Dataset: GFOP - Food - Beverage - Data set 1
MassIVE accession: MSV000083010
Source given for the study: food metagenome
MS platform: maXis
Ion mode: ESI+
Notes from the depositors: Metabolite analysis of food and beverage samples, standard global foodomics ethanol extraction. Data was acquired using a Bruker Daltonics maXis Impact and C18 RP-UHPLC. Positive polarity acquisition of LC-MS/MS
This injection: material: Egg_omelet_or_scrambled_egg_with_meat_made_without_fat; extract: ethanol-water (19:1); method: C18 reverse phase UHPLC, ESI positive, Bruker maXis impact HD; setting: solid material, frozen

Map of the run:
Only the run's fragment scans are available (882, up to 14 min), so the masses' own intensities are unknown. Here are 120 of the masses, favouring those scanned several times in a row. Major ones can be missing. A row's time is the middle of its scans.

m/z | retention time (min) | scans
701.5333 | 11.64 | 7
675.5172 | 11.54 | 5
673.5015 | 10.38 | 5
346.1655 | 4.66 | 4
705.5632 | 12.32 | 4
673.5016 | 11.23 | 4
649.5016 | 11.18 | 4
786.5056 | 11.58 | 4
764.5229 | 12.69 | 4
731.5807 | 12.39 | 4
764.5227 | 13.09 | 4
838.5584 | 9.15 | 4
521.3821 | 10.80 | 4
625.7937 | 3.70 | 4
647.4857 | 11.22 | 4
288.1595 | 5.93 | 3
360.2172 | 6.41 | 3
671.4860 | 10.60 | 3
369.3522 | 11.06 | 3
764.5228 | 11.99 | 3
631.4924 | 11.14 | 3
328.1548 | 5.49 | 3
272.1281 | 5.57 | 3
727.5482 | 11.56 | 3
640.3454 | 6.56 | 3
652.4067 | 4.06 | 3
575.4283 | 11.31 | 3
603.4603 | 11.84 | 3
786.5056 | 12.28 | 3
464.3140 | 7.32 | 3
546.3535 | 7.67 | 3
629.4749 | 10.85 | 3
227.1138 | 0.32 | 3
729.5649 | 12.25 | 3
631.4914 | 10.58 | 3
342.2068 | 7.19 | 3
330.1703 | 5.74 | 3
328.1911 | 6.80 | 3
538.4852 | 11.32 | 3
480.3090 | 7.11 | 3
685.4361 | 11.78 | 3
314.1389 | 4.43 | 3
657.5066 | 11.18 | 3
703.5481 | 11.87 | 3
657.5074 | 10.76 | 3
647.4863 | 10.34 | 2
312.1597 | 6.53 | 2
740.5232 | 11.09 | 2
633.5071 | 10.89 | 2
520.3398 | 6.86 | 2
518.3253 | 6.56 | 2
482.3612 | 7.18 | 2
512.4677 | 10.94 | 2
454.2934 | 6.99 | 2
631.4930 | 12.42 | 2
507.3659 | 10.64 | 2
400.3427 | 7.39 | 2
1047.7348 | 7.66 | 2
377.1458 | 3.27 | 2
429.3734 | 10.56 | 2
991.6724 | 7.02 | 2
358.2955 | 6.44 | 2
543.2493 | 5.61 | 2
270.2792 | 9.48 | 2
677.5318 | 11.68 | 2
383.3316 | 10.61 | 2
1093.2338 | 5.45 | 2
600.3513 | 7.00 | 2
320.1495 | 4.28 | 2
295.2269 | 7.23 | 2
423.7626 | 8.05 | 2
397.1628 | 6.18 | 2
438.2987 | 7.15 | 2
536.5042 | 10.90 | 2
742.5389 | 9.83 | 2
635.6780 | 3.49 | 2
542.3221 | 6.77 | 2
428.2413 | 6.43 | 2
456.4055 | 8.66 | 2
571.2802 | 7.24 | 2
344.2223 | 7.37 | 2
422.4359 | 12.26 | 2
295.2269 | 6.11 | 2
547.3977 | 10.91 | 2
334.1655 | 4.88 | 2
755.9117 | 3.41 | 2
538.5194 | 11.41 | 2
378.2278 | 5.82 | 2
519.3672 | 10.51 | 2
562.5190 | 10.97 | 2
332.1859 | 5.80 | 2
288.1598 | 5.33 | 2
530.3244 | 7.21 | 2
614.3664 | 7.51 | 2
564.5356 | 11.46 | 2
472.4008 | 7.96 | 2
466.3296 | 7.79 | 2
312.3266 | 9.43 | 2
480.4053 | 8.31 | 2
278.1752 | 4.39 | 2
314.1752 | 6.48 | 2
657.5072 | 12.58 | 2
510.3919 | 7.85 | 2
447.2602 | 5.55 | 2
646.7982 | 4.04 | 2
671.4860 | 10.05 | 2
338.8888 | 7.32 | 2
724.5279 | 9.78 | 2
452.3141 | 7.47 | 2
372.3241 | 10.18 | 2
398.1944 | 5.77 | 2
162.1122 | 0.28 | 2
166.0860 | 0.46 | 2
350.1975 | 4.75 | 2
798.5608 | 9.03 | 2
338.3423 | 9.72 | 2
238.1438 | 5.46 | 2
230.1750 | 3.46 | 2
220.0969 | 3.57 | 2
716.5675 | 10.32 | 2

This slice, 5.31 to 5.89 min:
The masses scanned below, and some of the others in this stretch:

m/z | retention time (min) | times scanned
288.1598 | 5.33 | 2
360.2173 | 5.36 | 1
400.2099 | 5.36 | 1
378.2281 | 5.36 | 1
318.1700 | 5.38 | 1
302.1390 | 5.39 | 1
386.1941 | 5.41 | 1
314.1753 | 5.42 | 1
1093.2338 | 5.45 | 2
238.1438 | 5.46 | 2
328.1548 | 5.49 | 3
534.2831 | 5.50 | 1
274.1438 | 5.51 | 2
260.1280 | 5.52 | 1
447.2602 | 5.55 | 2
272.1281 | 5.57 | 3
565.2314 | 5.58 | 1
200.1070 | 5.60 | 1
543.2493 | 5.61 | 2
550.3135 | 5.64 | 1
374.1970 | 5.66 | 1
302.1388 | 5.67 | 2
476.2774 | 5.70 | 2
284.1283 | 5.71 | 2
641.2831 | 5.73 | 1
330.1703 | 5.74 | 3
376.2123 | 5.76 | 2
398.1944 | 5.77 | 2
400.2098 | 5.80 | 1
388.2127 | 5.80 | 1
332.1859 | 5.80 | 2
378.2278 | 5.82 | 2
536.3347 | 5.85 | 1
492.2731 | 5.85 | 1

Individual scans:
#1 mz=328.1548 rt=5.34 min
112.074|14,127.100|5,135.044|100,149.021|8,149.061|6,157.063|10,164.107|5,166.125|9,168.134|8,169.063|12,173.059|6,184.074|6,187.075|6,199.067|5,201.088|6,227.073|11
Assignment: Likely formula C19H21NO4 ([M+H]+, ion C19H22NO4+). This scan alone may not settle the call.
Peak assignments: 135.044 = C8H7O2+; 164.107 = C10H14NO+; 173.059 = C11H9O2+; 187.075 = C12H11O2+; 227.073 = C17H9N+•

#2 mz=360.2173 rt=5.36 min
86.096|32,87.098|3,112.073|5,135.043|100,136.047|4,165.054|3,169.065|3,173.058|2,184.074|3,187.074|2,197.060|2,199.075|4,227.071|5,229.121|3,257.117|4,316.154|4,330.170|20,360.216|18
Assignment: The ion is C21H30NO4+. Class: Benzodioxoles.
Peak assignments: 86.096 = C5H12N+; 135.043 = C8H7O2+; 199.075 = C13H11O2+; 330.170 = C19H24NO4+ loss of C2H6; 360.216 = precursor

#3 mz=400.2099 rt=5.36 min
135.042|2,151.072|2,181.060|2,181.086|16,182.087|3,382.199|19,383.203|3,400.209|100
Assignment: Tentative composition C21H31NNaO5+.
Peak assignments: 135.042 = C6H8NaO2+; 151.072 = C7H12NaO2+; 181.086 = C10H13O3+; 382.199 = C21H29NNaO4+ loss of H2O; 400.209 = precursor

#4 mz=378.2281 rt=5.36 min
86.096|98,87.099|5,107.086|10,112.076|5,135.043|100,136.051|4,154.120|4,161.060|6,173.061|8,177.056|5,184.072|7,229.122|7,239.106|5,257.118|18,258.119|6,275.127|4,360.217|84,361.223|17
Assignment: Likely formula C21H31NO5 ([M+H]+, ion C21H32NO5+). Class: Benzodioxoles.
Candidates for C21H31NO5 [M+H]+, with the chance of each: O=C(CCCCCCC(O)C(O)c1ccc2c(c1)OCO2)N1CCCCC1 (in silico) 0.19; other 0.81
Peak assignments: 86.096 = C5H12N+; 107.086 = C8H11+; 112.076 = C6H10NO+; 135.043 = C8H7O2+; 161.060 = C10H9O2+; 229.122 = C15H17O2+; 275.127 = C16H19O4+; 360.217 = C21H30NO4+ loss of H2O

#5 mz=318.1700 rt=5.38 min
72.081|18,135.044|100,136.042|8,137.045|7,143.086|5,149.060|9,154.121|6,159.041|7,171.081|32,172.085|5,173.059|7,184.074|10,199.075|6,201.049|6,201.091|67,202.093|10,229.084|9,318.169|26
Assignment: The ion is C18H24NO4+.
Peak assignments: 72.081 = C4H10N+; 135.044 = C8H7O2+; 143.086 = C11H11+; 149.060 = C9H9O2+; 171.081 = C12H11O+; 173.059 = C11H9O2+; 199.075 = C13H11O2+; 201.091 = C13H13O2+; 318.169 = precursor

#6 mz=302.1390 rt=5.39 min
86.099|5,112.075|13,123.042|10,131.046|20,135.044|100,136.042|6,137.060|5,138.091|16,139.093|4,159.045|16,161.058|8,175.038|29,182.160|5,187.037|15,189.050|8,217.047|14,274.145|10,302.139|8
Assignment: Likely formula C17H19NO4 ([M+H]+, ion C17H20NO4+). Class: Benzodioxoles.
Peak assignments: 112.075 = C6H10NO+; 135.044 = C8H7O2+; 137.060 = C8H9O2+; 138.091 = C8H12NO+; 175.038 = C10H7O3+; 302.139 = precursor

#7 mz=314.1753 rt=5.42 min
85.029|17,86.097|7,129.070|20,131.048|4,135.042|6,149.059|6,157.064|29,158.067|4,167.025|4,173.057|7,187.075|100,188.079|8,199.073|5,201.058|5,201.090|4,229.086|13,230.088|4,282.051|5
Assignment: The ion is C19H24NO3+. This scan alone may not settle the call.
Peak assignments: 85.029 = C4H5O2+; 86.097 = C5H12N+; 129.070 = C10H9+; 149.059 = C9H9O2+; 157.064 = C11H9O+; 187.075 = C12H11O2+; 201.090 = C13H13O2+; 229.086 = C14H13O3+ loss of C5H11N

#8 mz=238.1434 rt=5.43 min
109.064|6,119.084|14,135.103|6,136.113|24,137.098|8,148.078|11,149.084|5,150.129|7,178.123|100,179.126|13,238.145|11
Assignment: Likely formula C13H19NO3 ([M+H]+, ion C13H20NO3+). This scan alone may not settle the call.
Peak assignments: 109.064 = C7H9O+; 178.123 = C11H16NO+ loss of C2H4O2; 238.145 = precursor

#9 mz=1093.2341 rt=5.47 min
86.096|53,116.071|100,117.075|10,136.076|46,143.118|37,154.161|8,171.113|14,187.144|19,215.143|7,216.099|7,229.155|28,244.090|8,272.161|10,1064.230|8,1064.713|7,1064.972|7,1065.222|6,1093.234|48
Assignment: Low-mass fragments fit 143.118 C7H15N2O+, 136.076 C8H10NO+, 116.071 C5H10NO2+, 86.096 C5H12N+.

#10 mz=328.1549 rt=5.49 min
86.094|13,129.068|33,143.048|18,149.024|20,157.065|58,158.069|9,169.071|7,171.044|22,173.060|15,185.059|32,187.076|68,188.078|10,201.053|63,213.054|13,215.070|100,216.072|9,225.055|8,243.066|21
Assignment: The ion is C19H22NO4+.
Peak assignments: 143.048 = C10H7O+; 157.065 = C11H9O+; 171.044 = C11H7O2+; 173.060 = C11H9O2+; 185.059 = C12H9O2+; 187.076 = C12H11O2+; 213.054 = C13H9O3+; 215.070 = C13H11O3+; 225.055 = C14H9O3+

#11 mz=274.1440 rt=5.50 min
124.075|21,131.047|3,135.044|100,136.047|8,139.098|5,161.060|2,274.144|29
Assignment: [M+H]+ of C16H19NO3, probably Piperamide-C5:1, O=C(C=CCCc1ccc2c(c1)OCO2)N1CCCC1. Class: Benzodioxoles.
Candidates for C16H19NO3 [M+H]+, with the chance of each: Piperamide-C5:1, O=C(C=CCCc1ccc2c(c1)OCO2)N1CCCC1 0.71; other 0.29
Peak assignments: 124.075 = C7H10NO+ (*C=CC(=O)N1CCCC1); 135.044 = C8H7O2+ methylenedioxybenzyl or methoxybenzoyl; 274.144 = precursor

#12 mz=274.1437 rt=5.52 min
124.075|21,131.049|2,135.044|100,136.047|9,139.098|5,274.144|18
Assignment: The ion is C16H20NO3+. Class: Benzodioxoles.
Peak assignments: 124.075 = C7H10NO+; 135.044 = C8H7O2+; 274.144 = precursor

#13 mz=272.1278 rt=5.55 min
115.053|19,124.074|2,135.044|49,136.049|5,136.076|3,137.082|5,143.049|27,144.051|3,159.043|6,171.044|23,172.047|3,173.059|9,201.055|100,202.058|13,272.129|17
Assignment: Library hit: Piperyline; C16H17NO3; [M+H]+; O=C(C=CC=Cc1ccc2c(c1)OCO2)N1CCCC1. (Organoheterocyclic compounds / Benzodioxoles).
Peak assignments: 115.053 = C9H7+; 135.044 = C8H7O2+; 136.076 = C8H10NO+; 143.049 = C10H7O+; 159.043 = C10H7O2+; 171.044 = C11H7O2+; 173.059 = C11H9O2+ (*C=CC=Cc1ccc2c(c1)OCO2); 201.055 = C12H9O3+ (*C(=O)C=CC=Cc1ccc2c(c1)OCO2); 272.129 = precursor

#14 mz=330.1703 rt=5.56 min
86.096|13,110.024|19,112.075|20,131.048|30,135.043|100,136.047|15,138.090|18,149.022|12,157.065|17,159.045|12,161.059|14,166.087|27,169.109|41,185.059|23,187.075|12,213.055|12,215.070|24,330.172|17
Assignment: Likely formula C19H23NO4 ([M+H]+, ion C19H24NO4+). Class: Benzodioxoles.
Candidates for C19H23NO4 [M+H]+, with the chance of each: O=C(C=CC(O)CC=Cc1ccc2c(c1)OCO2)N1CCCCC1 (in silico) 0.19; other 0.81
Peak assignments: 86.096 = C5H12N+; 110.024 = C5H4NO2+; 112.075 = C6H10NO+; 131.048 = C9H7O+; 135.043 = C8H7O2+; 157.065 = C11H9O+; 161.059 = C10H9O2+; 166.087 = C9H12NO2+; 185.059 = C12H9O2+; 187.075 = C12H11O2+; 215.070 = C13H11O3+; 330.172 = precursor

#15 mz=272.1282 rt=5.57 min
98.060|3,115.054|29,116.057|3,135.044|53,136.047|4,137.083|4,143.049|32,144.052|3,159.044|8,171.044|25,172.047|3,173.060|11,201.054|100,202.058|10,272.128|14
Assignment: [M+H]+ of Piperyline (C16H17NO3); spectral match. O=C(C=CC=Cc1ccc2c(c1)OCO2)N1CCCC1. Belongs to Organoheterocyclic compounds / Benzodioxoles.
Peak assignments: 98.060 = C5H8NO+ (*C(=O)N1CCCC1); 115.054 = C9H7+; 135.044 = C8H7O2+; 143.049 = C10H7O+; 159.044 = C10H7O2+; 171.044 = C11H7O2+; 173.060 = C11H9O2+ (*C=CC=Cc1ccc2c(c1)OCO2); 201.054 = C12H9O3+ (*C(=O)C=CC=Cc1ccc2c(c1)OCO2); 272.128 = precursor

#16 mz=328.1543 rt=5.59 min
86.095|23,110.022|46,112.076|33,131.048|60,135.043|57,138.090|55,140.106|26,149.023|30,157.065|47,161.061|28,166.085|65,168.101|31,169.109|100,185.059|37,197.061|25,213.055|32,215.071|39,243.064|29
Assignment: Likely formula C19H21NO4 ([M+H]+, ion C19H22NO4+).
Peak assignments: 86.095 = C5H12N+; 112.076 = C6H10NO+; 135.043 = C8H7O2+; 138.090 = C8H12NO+; 140.106 = C8H14NO+; 149.023 = C8H5O3+; 157.065 = C11H9O+; 166.085 = C9H12NO2+; 168.101 = C9H14NO2+; 185.059 = C12H9O2+; 213.055 = C13H9O3+; 215.071 = C13H11O3+; 243.064 = C14H11O4+ loss of C5H11N

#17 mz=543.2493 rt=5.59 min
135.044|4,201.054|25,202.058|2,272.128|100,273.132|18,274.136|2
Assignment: Appears at about the same time as scan 13, and together they fit one molecule, C16H17NO3, as [M+H]+ there and [2M+H]+ here. So this ion is probably C32H35N2O6+.
Peak assignments: 135.044 = C8H7O2+; 201.054 = C12H9O3+; 272.128 = C16H18NO3+

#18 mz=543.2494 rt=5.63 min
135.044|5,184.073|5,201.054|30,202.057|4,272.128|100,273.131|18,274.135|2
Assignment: Elutes with scan 13, and the two masses fit one molecule, C16H17NO3, as [M+H]+ there and [2M+H]+ here. The ion is then C32H35N2O6+.
Peak assignments: 135.044 = C8H7O2+; 201.054 = C12H9O3+; 272.128 = C16H18NO3+

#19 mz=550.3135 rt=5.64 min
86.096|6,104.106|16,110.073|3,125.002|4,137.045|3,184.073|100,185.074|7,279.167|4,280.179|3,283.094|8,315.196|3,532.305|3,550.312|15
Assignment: Likely formula C26H48NO9P ([M+H]+, ion C26H49NO9P+). Class: Glycerophospholipids.
Peak assignments: 86.096 = C5H12N+; 104.106 = C5H14NO+; 283.094 = C10H20O7P+; 550.312 = precursor

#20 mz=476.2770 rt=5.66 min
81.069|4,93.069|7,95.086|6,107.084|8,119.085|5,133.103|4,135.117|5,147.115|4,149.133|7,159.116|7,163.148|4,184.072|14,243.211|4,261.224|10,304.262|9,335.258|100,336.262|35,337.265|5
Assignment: The ion is C23H43NO7P+. Class: Glycerophospholipids.
Peak assignments: 81.069 = C6H9+; 93.069 = C7H9+; 95.086 = C7H11+; 119.085 = C9H11+; 135.117 = C10H15+; 149.133 = C11H17+; 159.116 = C12H15+; 163.148 = C12H19+; 243.211 = C18H27+; 335.258 = C21H35O3+

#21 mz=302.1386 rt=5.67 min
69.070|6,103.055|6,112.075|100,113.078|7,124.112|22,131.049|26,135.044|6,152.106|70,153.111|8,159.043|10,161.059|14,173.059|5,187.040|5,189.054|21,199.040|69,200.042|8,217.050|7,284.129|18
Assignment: [M+H]+ of C17H19NO4; a weak lead is O=C(C1OC1C=Cc1ccc2c(c1)OCO2)N1CCCCC1 or something close to it. Class: Benzodioxoles.
Candidates for C17H19NO4 [M+H]+, with the chance of each: O=C(C1OC1C=Cc1ccc2c(c1)OCO2)N1CCCCC1 0.23; other 0.77
Peak assignments: 69.070 = C5H9+; 103.055 = C8H7+; 112.075 = C6H10NO+; 124.112 = C8H14N+; 131.049 = C9H7O+; 135.044 = C8H7O2+; 152.106 = C9H14NO+; 159.043 = C10H7O2+; 161.059 = C10H9O2+; 173.059 = C11H9O2+; 189.054 = C11H9O3+; 217.050 = C12H9O4+ loss of C5H11N

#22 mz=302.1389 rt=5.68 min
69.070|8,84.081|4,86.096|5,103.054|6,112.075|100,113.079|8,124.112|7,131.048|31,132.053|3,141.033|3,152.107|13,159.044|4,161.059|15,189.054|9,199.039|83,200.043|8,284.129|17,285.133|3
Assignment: [M+H]+ of C17H19NO4; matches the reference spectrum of O=C(C1OC1C=Cc1ccc2c(c1)OCO2)N1CCCCC1. (Benzodioxoles).
Peak assignments: 84.081 = C5H10N+ tetrahydropyridinium (piperidine type); 86.096 = C5H12N+ (*N1CCCCC1); 103.054 = C8H7+; 112.075 = C6H10NO+ (*C(=O)N1CCCCC1); 124.112 = C8H14N+; 131.048 = C9H7O+; 159.044 = C10H7O2+; 161.059 = C10H9O2+; 189.054 = C11H9O3+ (*C1OC1C=Cc1ccc2c(c1)OCO2); 199.039 = C12H7O3+

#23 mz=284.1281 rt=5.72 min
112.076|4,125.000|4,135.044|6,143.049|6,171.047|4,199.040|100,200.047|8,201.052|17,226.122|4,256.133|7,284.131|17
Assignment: Appears at about the same time as scan 22, and the two masses fit one molecule, C17H19NO4, as [M+H]+ there and [M+H-H2O]+ here. That would make the ion C17H18NO3+.
Peak assignments: 112.076 = C6H10NO+; 135.044 = C8H7O2+; 143.049 = C10H7O+; 199.040 = C12H7O3+ loss of C5H11N; 256.133 = C16H18NO2+ loss of CO

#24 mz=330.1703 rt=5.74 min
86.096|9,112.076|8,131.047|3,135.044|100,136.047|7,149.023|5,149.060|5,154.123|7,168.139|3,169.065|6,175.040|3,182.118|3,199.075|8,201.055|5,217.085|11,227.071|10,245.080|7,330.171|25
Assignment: The ion is C19H24NO4+. Class: Benzodioxoles.
Peak assignments: 86.096 = C5H12N+; 112.076 = C6H10NO+; 135.044 = C8H7O2+; 149.023 = C8H5O3+; 149.060 = C9H9O2+; 154.123 = C9H16NO+; 169.065 = C12H9O+; 199.075 = C13H11O2+; 201.055 = C12H9O3+; 217.085 = C13H13O3+; 245.080 = C14H13O4+ loss of C5H11N; 330.171 = precursor

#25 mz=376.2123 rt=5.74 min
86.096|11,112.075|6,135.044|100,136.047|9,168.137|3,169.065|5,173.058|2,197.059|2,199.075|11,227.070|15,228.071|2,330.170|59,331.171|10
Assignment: Likely formula C21H29NO5 ([M+H]+, ion C21H30NO5+). Class: Benzodioxoles.
Peak assignments: 86.096 = C5H12N+; 112.075 = C6H10NO+; 135.044 = C8H7O2+; 169.065 = C12H9O+; 199.075 = C13H11O2+; 330.170 = C19H24NO4+ loss of C2H6O

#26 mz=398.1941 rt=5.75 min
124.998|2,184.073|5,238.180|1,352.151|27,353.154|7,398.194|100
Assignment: Comes out with scan 25, and together they fit one molecule, C21H29NO5, as [M+H]+ there and [M+Na]+ here. That would make the ion C21H29NNaO5+.
Candidates for C21H29NO5 [M+Na]+, with the chance of each: CCOC1OC(C(=O)N2CCOCC2)=CC(c2ccccc2)C1CCCO 0.23; other 0.77
Peak assignments: 238.180 = C14H24NO2+; 352.151 = C19H23NNaO4+ loss of C2H6O; 398.194 = precursor

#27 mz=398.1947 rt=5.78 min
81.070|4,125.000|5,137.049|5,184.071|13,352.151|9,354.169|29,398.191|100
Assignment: Appears at about the same time as scan 25, and together they fit one molecule, C21H29NO5, as [M+H]+ there and [M+Na]+ here. Without that clue: Mass differences fit C2H6O to 352.151. Low-mass fragments fit 81.070 C6H9+.

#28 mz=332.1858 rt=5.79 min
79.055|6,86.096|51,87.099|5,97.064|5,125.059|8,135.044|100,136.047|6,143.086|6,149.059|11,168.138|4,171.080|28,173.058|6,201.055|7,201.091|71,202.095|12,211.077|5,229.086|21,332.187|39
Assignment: The ion is C19H26NO4+. Class: Benzodioxoles.
Peak assignments: 79.055 = C6H7+; 86.096 = C5H12N+; 97.064 = C6H9O+; 125.059 = C7H9O2+; 135.044 = C8H7O2+; 143.086 = C11H11+; 149.059 = C9H9O2+; 168.138 = C10H18NO+; 171.080 = C12H11O+; 201.091 = C13H13O2+; 229.086 = C14H13O3+; 332.187 = precursor

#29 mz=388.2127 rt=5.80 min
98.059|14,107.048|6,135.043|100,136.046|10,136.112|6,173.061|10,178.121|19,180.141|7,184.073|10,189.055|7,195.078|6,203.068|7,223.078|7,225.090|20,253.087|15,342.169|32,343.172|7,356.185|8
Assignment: Tentative composition C22H30NO5+.
Peak assignments: 98.059 = C5H8NO+; 107.048 = C7H7O+; 135.043 = C8H7O2+; 136.112 = C9H14N+; 189.055 = C11H9O3+; 225.090 = C15H13O2+; 342.169 = C20H24NO4+ loss of C2H6O; 356.185 = C21H26NO4+ loss of CH4O

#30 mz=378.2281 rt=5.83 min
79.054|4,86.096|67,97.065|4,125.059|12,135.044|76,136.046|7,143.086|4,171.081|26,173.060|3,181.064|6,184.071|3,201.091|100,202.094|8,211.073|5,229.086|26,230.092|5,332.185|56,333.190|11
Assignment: Mass differences fit C2H6O to 332.185. Ranked ion formulas (unconfirmed): C21H32NO5+, score 0.77. Under C21H32NO5+: peaks explained: 332.185 C19H26NO4+, 201.091 C13H13O2+, 181.064 C13H9O+, 171.081 C12H11O+, 143.086 C11H11+, 135.044 C8H7O2+, 125.059 C7H9O2+, 86.096 C5H12N+.

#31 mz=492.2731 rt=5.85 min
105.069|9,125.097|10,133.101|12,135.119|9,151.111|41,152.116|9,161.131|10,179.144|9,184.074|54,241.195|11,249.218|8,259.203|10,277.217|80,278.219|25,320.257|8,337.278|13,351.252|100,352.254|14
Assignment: Tentative composition C23H43NO8P+. Class: Glycerophospholipids.
Peak assignments: 105.069 = C8H9+; 133.101 = C10H13+; 151.111 = C10H15O+; 161.131 = C12H17+; 241.195 = C18H25+; 277.217 = C18H29O2+; 320.257 = C20H34NO2+; 351.252 = C21H35O4+

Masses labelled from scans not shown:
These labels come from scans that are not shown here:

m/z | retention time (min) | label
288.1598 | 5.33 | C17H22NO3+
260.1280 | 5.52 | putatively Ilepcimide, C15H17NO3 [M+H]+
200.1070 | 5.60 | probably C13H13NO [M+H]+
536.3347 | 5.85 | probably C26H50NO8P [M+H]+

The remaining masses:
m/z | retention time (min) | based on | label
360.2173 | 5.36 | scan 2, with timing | probably [M+H-H2O]+ of the molecule that gives 378.2281 (C21H31NO5)
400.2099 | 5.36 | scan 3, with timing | probably [M+Na]+ of the molecule that gives 378.2281 (C21H31NO5)
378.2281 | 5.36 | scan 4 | probably C21H31NO5 [M+H]+
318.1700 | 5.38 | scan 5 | C18H24NO4+
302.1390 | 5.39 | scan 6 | probably C17H19NO4 [M+H]+
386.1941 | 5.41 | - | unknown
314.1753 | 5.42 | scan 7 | probably C19H24NO3+
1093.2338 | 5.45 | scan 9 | unknown
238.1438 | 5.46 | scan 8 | probably C13H19NO3 [M+H]+
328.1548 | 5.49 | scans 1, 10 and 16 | probably C19H21NO4 [M+H]+
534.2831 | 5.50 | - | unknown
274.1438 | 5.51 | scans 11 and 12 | likely Piperamide-C5:1, C16H19NO3 [M+H]+
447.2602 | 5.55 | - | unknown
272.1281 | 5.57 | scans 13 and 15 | putatively Piperyline, C16H17NO3 [M+H]+
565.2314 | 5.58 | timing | probably [2M+Na]+ of the molecule that gives 272.1281 (putatively Piperyline)
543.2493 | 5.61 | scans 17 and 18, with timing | probably [2M+H]+ of the molecule that gives 272.1281 (putatively Piperyline)
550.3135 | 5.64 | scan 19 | probably C26H48NO9P [M+H]+
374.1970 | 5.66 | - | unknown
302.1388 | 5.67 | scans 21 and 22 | putatively O=C(C1OC1C=Cc1ccc2c(c1)OCO2)N1CCCCC1, C17H19NO4 [M+H]+
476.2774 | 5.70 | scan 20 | C23H43NO7P+
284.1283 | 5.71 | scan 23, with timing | probably [M+H-H2O]+ of the molecule that gives 302.1388 (putatively O=C(C1OC1C=Cc1ccc2c(c1)OCO2)N1CCCCC1)
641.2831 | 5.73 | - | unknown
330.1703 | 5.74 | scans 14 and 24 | probably C19H23NO4 [M+H]+
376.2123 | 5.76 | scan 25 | probably C21H29NO5 [M+H]+
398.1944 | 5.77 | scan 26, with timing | probably [M+Na]+ of the molecule that gives 376.2123 (C21H29NO5)
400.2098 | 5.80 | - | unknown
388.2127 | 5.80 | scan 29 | tentatively C22H30NO5+
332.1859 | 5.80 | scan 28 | C19H26NO4+
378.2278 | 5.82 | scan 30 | unknown
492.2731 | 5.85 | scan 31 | tentatively C23H43NO8P+

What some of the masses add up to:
- At 5.36 min, 3 masses probably come from one molecule, C21H31NO5: 378.2281 [M+H]+, 400.2099 [M+Na]+ and 360.2173 [M+H-H2O]+.
- At 5.57 min, 3 masses probably come from one molecule, putatively Piperyline (C16H17NO3): 272.1281 [M+H]+, 543.2493 [2M+H]+ and 565.2314 [2M+Na]+.
- At 5.67 min, 2 masses probably come from one molecule, putatively O=C(C1OC1C=Cc1ccc2c(c1)OCO2)N1CCCCC1 (C17H19NO4): 302.1388 [M+H]+ and 284.1283 [M+H-H2O]+.
- At 5.76 min, 2 masses probably come from one molecule, C21H29NO5: 376.2123 [M+H]+ and 398.1944 [M+Na]+.